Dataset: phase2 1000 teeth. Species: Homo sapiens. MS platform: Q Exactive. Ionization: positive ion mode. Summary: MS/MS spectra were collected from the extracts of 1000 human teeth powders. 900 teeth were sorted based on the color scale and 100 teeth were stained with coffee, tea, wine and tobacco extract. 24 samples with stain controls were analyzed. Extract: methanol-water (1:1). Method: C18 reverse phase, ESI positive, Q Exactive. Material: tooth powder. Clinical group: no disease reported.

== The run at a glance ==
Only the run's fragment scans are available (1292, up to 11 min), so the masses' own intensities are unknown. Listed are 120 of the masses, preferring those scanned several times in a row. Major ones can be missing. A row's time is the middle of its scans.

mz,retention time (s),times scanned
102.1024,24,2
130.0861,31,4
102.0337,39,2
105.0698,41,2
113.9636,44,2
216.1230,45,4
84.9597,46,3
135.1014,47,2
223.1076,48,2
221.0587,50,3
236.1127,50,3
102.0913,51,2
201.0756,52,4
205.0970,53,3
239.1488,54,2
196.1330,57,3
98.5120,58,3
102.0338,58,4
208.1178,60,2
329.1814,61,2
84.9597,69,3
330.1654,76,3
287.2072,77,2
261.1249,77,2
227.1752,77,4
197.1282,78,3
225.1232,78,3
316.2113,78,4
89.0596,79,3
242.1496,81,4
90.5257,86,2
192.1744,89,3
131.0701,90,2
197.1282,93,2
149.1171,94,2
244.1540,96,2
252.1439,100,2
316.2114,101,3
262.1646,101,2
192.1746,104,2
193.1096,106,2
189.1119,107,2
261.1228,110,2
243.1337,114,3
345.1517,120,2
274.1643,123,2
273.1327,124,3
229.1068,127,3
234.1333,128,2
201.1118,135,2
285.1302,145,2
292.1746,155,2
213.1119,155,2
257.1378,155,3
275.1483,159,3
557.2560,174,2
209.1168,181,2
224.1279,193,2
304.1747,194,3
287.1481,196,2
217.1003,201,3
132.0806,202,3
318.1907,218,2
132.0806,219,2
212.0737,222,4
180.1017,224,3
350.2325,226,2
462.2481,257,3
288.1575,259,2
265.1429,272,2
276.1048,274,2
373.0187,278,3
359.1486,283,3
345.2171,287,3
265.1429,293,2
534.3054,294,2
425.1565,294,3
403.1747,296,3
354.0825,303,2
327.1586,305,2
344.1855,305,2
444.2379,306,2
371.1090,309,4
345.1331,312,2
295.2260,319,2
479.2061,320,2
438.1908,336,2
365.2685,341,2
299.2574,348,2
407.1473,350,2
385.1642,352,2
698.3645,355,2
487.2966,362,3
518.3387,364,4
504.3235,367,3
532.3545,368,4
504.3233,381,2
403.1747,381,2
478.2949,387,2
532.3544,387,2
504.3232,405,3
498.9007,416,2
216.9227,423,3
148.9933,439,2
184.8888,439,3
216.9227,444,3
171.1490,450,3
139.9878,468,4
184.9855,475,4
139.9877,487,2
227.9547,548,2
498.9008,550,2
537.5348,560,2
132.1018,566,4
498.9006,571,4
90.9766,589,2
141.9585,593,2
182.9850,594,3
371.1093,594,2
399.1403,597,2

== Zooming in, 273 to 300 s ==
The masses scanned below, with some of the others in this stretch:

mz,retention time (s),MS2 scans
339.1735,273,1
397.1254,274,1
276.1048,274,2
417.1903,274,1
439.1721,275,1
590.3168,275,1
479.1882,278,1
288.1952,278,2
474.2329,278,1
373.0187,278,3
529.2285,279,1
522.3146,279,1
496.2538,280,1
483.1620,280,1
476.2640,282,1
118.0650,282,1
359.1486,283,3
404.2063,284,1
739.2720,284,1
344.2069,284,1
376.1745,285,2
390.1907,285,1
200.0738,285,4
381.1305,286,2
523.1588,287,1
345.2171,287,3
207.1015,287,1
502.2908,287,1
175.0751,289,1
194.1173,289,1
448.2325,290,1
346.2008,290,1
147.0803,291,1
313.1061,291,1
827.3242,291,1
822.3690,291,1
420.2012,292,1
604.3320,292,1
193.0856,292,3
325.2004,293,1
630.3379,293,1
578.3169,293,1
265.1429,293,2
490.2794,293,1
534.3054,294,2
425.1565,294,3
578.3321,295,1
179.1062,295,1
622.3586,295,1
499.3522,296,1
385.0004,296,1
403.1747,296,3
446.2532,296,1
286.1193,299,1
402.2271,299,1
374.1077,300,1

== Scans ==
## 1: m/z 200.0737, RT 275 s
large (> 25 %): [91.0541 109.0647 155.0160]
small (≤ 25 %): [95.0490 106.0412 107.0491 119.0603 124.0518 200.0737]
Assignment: The ion is C9H14NO2S+. Confidence 1.00. Class: Benzene and substituted derivatives.
Peak assignments:
- m/z 200.0737 C9H14NO2S+ precursor
- m/z 155.0160 C7H7O2S+
- m/z 124.0518 C7H8O2+•
- m/z 109.0647 C7H9O+
- m/z 107.0491 C7H7O+
- m/z 91.0541 C7H7+

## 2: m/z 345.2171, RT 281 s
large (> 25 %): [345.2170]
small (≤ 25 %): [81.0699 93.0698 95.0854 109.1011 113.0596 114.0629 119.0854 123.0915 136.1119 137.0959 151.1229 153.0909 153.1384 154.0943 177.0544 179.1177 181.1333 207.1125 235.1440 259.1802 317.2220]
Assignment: Ion formula probably C20H29N2O3+. Confidence 0.70.
Peak assignments:
- m/z 345.2170 C20H29N2O3+ precursor
- m/z 317.2220 C19H29N2O2+
- m/z 259.1802 C16H23N2O+
- m/z 235.1440 C13H19N2O2+
- m/z 207.1125 C11H15N2O2+
- m/z 181.1333 C10H17N2O+
- m/z 179.1177 C10H15N2O+
- m/z 177.0544 C10H9O3+
- m/z 153.1384 C9H17N2+
- m/z 153.0909 C9H13O2+
- m/z 151.1229 C9H15N2+
- m/z 137.0959 C9H13O+
- m/z 136.1119 C9H14N+
- m/z 123.0915 C7H11N2+
- m/z 119.0854 C9H11+
- m/z 113.0596 C6H9O2+
- m/z 109.1011 C8H13+
- m/z 95.0854 C7H11+
- m/z 93.0698 C7H9+
- m/z 81.0699 C6H9+

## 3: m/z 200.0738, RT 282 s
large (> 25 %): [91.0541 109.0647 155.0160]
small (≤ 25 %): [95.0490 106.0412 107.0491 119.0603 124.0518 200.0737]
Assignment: The ion is C9H14NO2S+. Confidence 1.00. Class: Benzene and substituted derivatives.
Peak assignments:
- m/z 200.0737 C9H14NO2S+ precursor
- m/z 155.0160 C7H7O2S+
- m/z 124.0518 C7H8O2+•
- m/z 109.0647 C7H9O+
- m/z 107.0491 C7H7O+
- m/z 91.0541 C7H7+

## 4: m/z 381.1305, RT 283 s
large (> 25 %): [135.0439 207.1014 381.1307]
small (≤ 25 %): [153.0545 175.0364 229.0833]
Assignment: Likely formula C20H22O6 ([M+Na]+, ion C20H22NaO6+). Confidence 0.99. Class: Benzene and substituted derivatives.
Peak assignments:
- m/z 381.1307 C20H22NaO6+ precursor
- m/z 229.0833 C12H14NaO3+
- m/z 207.1014 C12H15O3+
- m/z 175.0364 C8H8NaO3+
- m/z 153.0545 C8H9O3+
- m/z 135.0439 C8H7O2+

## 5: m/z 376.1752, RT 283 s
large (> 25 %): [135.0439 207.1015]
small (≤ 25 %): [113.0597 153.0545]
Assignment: Comes out with scan 4, and the two masses fit one molecule, C20H22O6, as [M+Na]+ there and [M+NH4]+ here. The ion is then C20H26NO6+.
Peak assignments:
- m/z 207.1015 C12H15O3+
- m/z 153.0545 C8H9O3+
- m/z 135.0439 C8H7O2+

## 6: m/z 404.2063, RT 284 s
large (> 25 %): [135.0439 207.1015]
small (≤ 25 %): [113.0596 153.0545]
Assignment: The ion is C22H30NO6+. Confidence 0.97.
Peak assignments:
- m/z 207.1015 C12H15O3+
- m/z 153.0545 C8H9O3+
- m/z 135.0439 C8H7O2+
- m/z 113.0596 C6H9O2+

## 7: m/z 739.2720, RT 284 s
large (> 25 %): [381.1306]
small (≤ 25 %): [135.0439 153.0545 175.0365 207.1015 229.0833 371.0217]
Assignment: Appears at about the same time as scan 4, and the two masses fit one molecule, C20H22O6, as [M+Na]+ there and [2M+Na]+ here. That would make the ion C40H44NaO12+.
Peak assignments:
- m/z 381.1306 C20H22NaO6+
- m/z 229.0833 C12H14NaO3+
- m/z 207.1015 C12H15O3+
- m/z 135.0439 C8H7O2+

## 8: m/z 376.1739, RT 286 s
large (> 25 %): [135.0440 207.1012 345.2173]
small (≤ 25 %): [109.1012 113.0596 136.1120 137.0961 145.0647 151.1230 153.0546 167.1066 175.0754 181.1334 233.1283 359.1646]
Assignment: Elutes with scan 4, and the two masses fit one molecule, C20H22O6, as [M+Na]+ there and [M+NH4]+ here. Without that clue: Small ions: 167.1066 C10H15O2+, 153.0546 C8H9O3+, 151.1230 C9H15N2+, 137.0961 C9H13O+, 113.0596 C6H9O2+, 109.1012 C8H13+.

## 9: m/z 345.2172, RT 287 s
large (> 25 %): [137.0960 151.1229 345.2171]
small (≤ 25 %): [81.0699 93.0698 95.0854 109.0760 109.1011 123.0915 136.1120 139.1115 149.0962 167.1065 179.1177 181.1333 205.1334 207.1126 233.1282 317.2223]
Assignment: The ion is C20H29N2O3+. Confidence 0.90.
Peak assignments:
- m/z 345.2171 C20H29N2O3+ precursor
- m/z 233.1282 C13H17N2O2+
- m/z 207.1126 C11H15N2O2+
- m/z 205.1334 C12H17N2O+
- m/z 181.1333 C10H17N2O+
- m/z 179.1177 C10H15N2O+
- m/z 167.1065 C10H15O2+
- m/z 151.1229 C9H15N2+
- m/z 139.1115 C9H15O+
- m/z 137.0960 C9H13O+
- m/z 136.1120 C9H14N+
- m/z 109.1011 C8H13+
- m/z 109.0760 C6H9N2+
- m/z 95.0854 C7H11+
- m/z 81.0699 C6H9+

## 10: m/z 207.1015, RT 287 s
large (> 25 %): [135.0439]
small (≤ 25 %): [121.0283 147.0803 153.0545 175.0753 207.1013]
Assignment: The ion is C12H15O3+. May be an in-source fragment. Confidence 1.00.
Peak assignments:
- m/z 207.1013 C12H15O3+ precursor
- m/z 175.0753 C11H11O2+
- m/z 153.0545 C8H9O3+
- m/z 147.0803 C10H11O+
- m/z 135.0439 C8H7O2+
- m/z 121.0283 C7H5O2+

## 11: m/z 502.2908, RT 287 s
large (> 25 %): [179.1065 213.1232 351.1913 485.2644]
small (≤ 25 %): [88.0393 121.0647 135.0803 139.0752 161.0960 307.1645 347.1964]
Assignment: The ion is C27H40N3O6+. Confidence 0.94. Class: Benzene and substituted derivatives.
Peak assignments:
- m/z 485.2644 C27H37N2O6+
- m/z 351.1913 C18H27N2O5+
- m/z 347.1964 C19H27N2O4+
- m/z 307.1645 C16H23N2O4+
- m/z 213.1232 C10H17N2O3+
- m/z 179.1065 C11H15O2+
- m/z 139.0752 C8H11O2+
- m/z 135.0803 C9H11O+

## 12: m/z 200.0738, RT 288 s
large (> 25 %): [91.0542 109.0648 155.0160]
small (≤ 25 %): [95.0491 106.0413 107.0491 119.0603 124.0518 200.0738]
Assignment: The ion is C9H14NO2S+. Confidence 1.00. Class: Benzene and substituted derivatives.
Peak assignments:
- m/z 200.0738 C9H14NO2S+ precursor
- m/z 155.0160 C7H7O2S+
- m/z 124.0518 C7H8O2+•
- m/z 109.0648 C7H9O+
- m/z 107.0491 C7H7O+
- m/z 95.0491 C6H7O+
- m/z 91.0542 C7H7+

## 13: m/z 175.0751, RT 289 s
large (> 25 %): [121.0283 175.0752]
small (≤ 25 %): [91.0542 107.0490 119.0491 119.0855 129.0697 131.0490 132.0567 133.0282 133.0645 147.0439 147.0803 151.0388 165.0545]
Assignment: The ion is C11H11O2+. Confidence 1.00.
Peak assignments:
- m/z 175.0752 C11H11O2+ precursor
- m/z 147.0803 C10H11O+
- m/z 147.0439 C9H7O2+
- m/z 133.0282 C8H5O2+
- m/z 131.0490 C9H7O+
- m/z 121.0283 C7H5O2+
- m/z 119.0855 C9H11+
- m/z 107.0490 C7H7O+
- m/z 91.0542 C7H7+

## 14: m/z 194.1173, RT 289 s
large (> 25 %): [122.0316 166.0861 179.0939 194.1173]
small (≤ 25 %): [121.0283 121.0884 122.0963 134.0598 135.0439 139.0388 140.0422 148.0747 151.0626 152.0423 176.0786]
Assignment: [M+H]+ of C11H15NO2; probably Ethyl 4-(dimethylamino)benzoate, CCOC(=O)c1ccc(N(C)C)cc1 or a near isomer. Confidence 0.83. Class: Benzene and substituted derivatives.
Possible structures for C11H15NO2 [M+H]+ (probability):
- Ethyl 4-(dimethylamino)benzoate, CCOC(=O)c1ccc(N(C)C)cc1: 0.34
- other: 0.66
Peak assignments:
- m/z 194.1173 C11H16NO2+ precursor
- m/z 179.0939 C10H13NO2+•
- m/z 166.0861 C9H12NO2+
- m/z 151.0626 C8H9NO2+•
- m/z 148.0747 C9H10NO+
- m/z 135.0439 C8H7O2+
- m/z 134.0598 C8H8NO+
- m/z 122.0963 C8H12N+
- m/z 121.0283 C7H5O2+

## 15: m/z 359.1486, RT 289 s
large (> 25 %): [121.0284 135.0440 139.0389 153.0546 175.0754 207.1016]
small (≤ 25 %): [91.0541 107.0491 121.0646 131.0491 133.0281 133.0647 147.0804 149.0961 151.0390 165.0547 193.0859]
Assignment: Appears at about the same time as scan 4, and the two masses fit one molecule, C20H22O6, as [M+Na]+ there and [M+H]+ here. The ion is then C20H23O6+.
Peak assignments:
- m/z 207.1016 C12H15O3+
- m/z 193.0859 C11H13O3+
- m/z 175.0754 C11H11O2+
- m/z 165.0547 C9H9O3+
- m/z 153.0546 C8H9O3+
- m/z 151.0390 C8H7O3+
- m/z 149.0961 C10H13O+
- m/z 147.0804 C10H11O+
- m/z 139.0389 C7H7O3+
- m/z 135.0440 C8H7O2+
- m/z 133.0647 C9H9O+
- m/z 131.0491 C9H7O+
- m/z 121.0284 C7H5O2+
- m/z 107.0491 C7H7O+

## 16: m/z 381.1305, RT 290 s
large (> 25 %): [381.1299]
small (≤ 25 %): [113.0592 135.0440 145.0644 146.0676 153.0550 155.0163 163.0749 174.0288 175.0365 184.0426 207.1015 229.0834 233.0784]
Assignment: Likely formula C20H22O6 ([M+Na]+, ion C20H22NaO6+). Confidence 0.97. Class: Benzene and substituted derivatives.
Peak assignments:
- m/z 381.1299 C20H22NaO6+ precursor
- m/z 233.0784 C11H14NaO4+
- m/z 229.0834 C12H14NaO3+
- m/z 207.1015 C12H15O3+
- m/z 175.0365 C8H8NaO3+
- m/z 174.0288 C8H7NaO3+•
- m/z 163.0749 C10H11O2+
- m/z 153.0550 C8H9O3+
- m/z 145.0644 C10H9O+
- m/z 135.0440 C8H7O2+
- m/z 113.0592 C6H9O2+

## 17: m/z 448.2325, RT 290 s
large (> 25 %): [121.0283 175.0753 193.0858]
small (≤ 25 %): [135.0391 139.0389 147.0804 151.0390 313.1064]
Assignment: The ion is C24H34NO7+. Confidence 0.93. Class: Benzene and substituted derivatives.
Peak assignments:
- m/z 193.0858 C11H13O3+
- m/z 175.0753 C11H11O2+
- m/z 147.0804 C10H11O+
- m/z 139.0389 C7H7O3+
- m/z 121.0283 C7H5O2+

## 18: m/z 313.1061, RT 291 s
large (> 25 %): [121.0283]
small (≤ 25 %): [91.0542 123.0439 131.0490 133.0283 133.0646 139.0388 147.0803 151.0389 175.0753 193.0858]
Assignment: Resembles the [M+H]+ spectrum of 7,8,2'-Trihydroxyflavone (O=c1cc(-c2ccccc2O)oc2c(O)c(O)ccc12, m/z 271.0601); the precursor differs by +C3H6. So [M+H]+ of C18H16O5. The link is tentative.
Peak assignments:
- m/z 193.0858 C11H13O3+
- m/z 175.0753 C11H11O2+
- m/z 151.0389 C8H7O3+
- m/z 147.0803 C10H11O+
- m/z 133.0283 C8H5O2+
- m/z 123.0439 C7H7O2+
- m/z 121.0283 C7H5O2+
- m/z 91.0542 C7H7+

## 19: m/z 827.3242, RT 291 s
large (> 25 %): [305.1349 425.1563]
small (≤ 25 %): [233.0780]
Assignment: Ion formula probably C44H52NaO14+. Confidence 0.80.
Peak assignments:
- m/z 425.1563 C22H26NaO7+
- m/z 305.1349 C15H22NaO5+
- m/z 233.0780 C11H14NaO4+

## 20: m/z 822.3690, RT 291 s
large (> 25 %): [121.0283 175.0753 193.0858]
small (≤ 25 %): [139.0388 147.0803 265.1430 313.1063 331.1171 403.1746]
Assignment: Ion formula probably C44H56NO14+. Another ion of the same compound would help confirm this. Confidence 0.78.
Peak assignments:
- m/z 313.1063 C18H17O5+
- m/z 193.0858 C11H13O3+
- m/z 175.0753 C11H11O2+
- m/z 147.0803 C10H11O+
- m/z 139.0388 C7H7O3+
- m/z 121.0283 C7H5O2+

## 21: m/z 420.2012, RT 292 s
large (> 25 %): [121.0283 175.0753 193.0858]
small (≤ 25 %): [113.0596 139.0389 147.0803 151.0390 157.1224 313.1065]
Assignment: Ion formula probably C22H30NO7+. Confidence 0.81.
Peak assignments:
- m/z 193.0858 C11H13O3+
- m/z 175.0753 C11H11O2+
- m/z 147.0803 C10H11O+
- m/z 139.0389 C7H7O3+
- m/z 121.0283 C7H5O2+
- m/z 113.0596 C6H9O2+

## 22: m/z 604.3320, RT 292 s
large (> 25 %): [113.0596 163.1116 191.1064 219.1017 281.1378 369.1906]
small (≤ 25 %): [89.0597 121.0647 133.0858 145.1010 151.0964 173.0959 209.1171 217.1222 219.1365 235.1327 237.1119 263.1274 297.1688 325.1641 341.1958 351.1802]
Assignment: Ion formula probably C29H50NO12+. Confidence 0.59.
Peak assignments:
- m/z 369.1906 C19H29O7+
- m/z 351.1802 C19H27O6+
- m/z 341.1958 C18H29O6+
- m/z 325.1641 C17H25O6+
- m/z 281.1378 C15H21O5+
- m/z 263.1274 C15H19O4+
- m/z 237.1119 C13H17O4+
- m/z 235.1327 C14H19O3+
- m/z 219.1017 C13H15O3+
- m/z 217.1222 C14H17O2+
- m/z 209.1171 C12H17O3+
- m/z 191.1064 C12H15O2+
- m/z 173.0959 C12H13O+
- m/z 163.1116 C11H15O+
- m/z 151.0964 C6H15O4+
- m/z 133.0858 C6H13O3+
- m/z 121.0647 C8H9O+
- m/z 113.0596 C6H9O2+
- m/z 89.0597 C4H9O2+

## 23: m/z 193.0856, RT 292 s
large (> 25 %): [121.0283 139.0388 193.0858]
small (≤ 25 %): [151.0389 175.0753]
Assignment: The ion is C11H13O3+. Confidence 1.00.
Peak assignments:
- m/z 193.0858 C11H13O3+ precursor
- m/z 175.0753 C11H11O2+
- m/z 139.0388 C7H7O3+
- m/z 121.0283 C7H5O2+

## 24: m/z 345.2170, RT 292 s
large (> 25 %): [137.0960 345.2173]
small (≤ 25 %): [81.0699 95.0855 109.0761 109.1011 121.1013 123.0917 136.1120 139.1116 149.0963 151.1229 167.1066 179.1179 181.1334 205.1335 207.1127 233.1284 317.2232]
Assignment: The ion is C20H29N2O3+. Confidence 0.90.
Peak assignments:
- m/z 345.2173 C20H29N2O3+ precursor
- m/z 233.1284 C13H17N2O2+
- m/z 207.1127 C11H15N2O2+
- m/z 205.1335 C12H17N2O+
- m/z 181.1334 C10H17N2O+
- m/z 179.1179 C10H15N2O+
- m/z 167.1066 C10H15O2+
- m/z 151.1229 C9H15N2+
- m/z 139.1116 C9H15O+
- m/z 137.0960 C9H13O+
- m/z 136.1120 C9H14N+
- m/z 109.1011 C8H13+
- m/z 109.0761 C6H9N2+
- m/z 95.0855 C7H11+
- m/z 81.0699 C6H9+

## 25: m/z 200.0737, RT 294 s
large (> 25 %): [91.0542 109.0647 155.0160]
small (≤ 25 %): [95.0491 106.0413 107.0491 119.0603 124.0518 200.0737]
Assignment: The ion is C9H14NO2S+. Confidence 1.00. Class: Benzene and substituted derivatives.
Peak assignments:
- m/z 200.0737 C9H14NO2S+ precursor
- m/z 155.0160 C7H7O2S+
- m/z 124.0518 C7H8O2+•
- m/z 109.0647 C7H9O+
- m/z 107.0491 C7H7O+
- m/z 95.0491 C6H7O+
- m/z 91.0542 C7H7+

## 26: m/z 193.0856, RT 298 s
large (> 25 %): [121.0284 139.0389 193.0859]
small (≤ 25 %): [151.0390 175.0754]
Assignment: The ion is C11H13O3+. Confidence 1.00.
Peak assignments:
- m/z 193.0859 C11H13O3+ precursor
- m/z 175.0754 C11H11O2+
- m/z 139.0389 C7H7O3+
- m/z 121.0284 C7H5O2+

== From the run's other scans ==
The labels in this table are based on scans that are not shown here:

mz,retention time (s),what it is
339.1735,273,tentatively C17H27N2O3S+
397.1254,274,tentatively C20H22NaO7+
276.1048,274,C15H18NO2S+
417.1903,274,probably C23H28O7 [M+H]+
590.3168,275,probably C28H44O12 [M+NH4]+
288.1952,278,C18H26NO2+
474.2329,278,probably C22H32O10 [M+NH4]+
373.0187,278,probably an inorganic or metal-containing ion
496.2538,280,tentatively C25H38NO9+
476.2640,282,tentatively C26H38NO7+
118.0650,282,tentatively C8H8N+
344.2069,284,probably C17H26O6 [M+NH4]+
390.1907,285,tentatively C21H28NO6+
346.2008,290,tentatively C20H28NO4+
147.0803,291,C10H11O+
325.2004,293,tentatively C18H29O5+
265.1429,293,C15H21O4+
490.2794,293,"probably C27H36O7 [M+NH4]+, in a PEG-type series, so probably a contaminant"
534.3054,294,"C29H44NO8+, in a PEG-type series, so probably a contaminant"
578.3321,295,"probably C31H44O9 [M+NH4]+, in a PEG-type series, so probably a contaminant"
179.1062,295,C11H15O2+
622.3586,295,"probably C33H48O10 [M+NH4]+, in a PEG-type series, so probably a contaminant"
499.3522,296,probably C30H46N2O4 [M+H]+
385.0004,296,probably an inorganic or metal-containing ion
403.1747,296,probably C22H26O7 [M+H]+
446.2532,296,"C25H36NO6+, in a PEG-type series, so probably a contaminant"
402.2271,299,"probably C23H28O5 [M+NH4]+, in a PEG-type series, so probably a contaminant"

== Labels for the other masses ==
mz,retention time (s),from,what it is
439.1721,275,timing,probably [M+Na]+ of the molecule that gives 417.1903 (C23H28O7)
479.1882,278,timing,probably [M+Na]+ of the molecule that gives 474.2329 (C22H32O10)
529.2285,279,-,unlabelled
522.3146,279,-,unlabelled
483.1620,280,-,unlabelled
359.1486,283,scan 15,probably C20H22O6 [M+H]+
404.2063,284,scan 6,C22H30NO6+
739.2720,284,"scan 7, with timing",probably [2M+Na]+ of the molecule that gives 359.1486 (C20H22O6)
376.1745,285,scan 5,C20H26NO6+
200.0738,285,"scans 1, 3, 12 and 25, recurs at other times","C9H14NO2S+ (perhaps background, or a peak's tail)"
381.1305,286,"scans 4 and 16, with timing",probably [M+Na]+ of the molecule that gives 359.1486 (C20H22O6)
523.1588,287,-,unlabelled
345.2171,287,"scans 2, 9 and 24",tentatively C20H29N2O3+
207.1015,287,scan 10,C12H15O3+
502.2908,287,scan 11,C27H40N3O6+
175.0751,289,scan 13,C11H11O2+
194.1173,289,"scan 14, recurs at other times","likely Ethyl 4-(dimethylamino)benzoate or an isomer, C11H15NO2 [M+H]+ (perhaps background, or a peak's tail)"
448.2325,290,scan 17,C24H34NO7+
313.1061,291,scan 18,probably C18H16O5 [M+H]+
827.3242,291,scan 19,tentatively C44H52NaO14+
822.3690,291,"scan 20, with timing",probably [2M+NH4]+ of the molecule that gives 403.1747 (C22H26O7)
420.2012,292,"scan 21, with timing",probably [M+NH4]+ of the molecule that gives 403.1747 (C22H26O7)
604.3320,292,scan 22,tentatively C29H50NO12+
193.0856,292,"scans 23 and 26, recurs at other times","C11H13O3+ (perhaps background, or a peak's tail)"
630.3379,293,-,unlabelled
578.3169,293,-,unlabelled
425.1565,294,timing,probably [M+Na]+ of the molecule that gives 403.1747 (C22H26O7)
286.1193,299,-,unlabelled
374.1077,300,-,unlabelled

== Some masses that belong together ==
- At 274 s, 2 masses probably come from one molecule, C23H28O7: 417.1903 [M+H]+ and 439.1721 [M+Na]+.
- At 278 s, 2 masses probably come from one molecule, C22H32O10: 474.2329 [M+NH4]+ and 479.1882 [M+Na]+.
- At 283 s, 3 masses probably come from one molecule, C20H22O6: 359.1486 [M+H]+, 381.1305 [M+Na]+ and 739.2720 [2M+Na]+.
- At 296 s, 4 masses probably come from one molecule, C22H26O7: 403.1747 [M+H]+, 425.1565 [M+Na]+, 420.2012 [M+NH4]+ and 822.3690 [2M+NH4]+.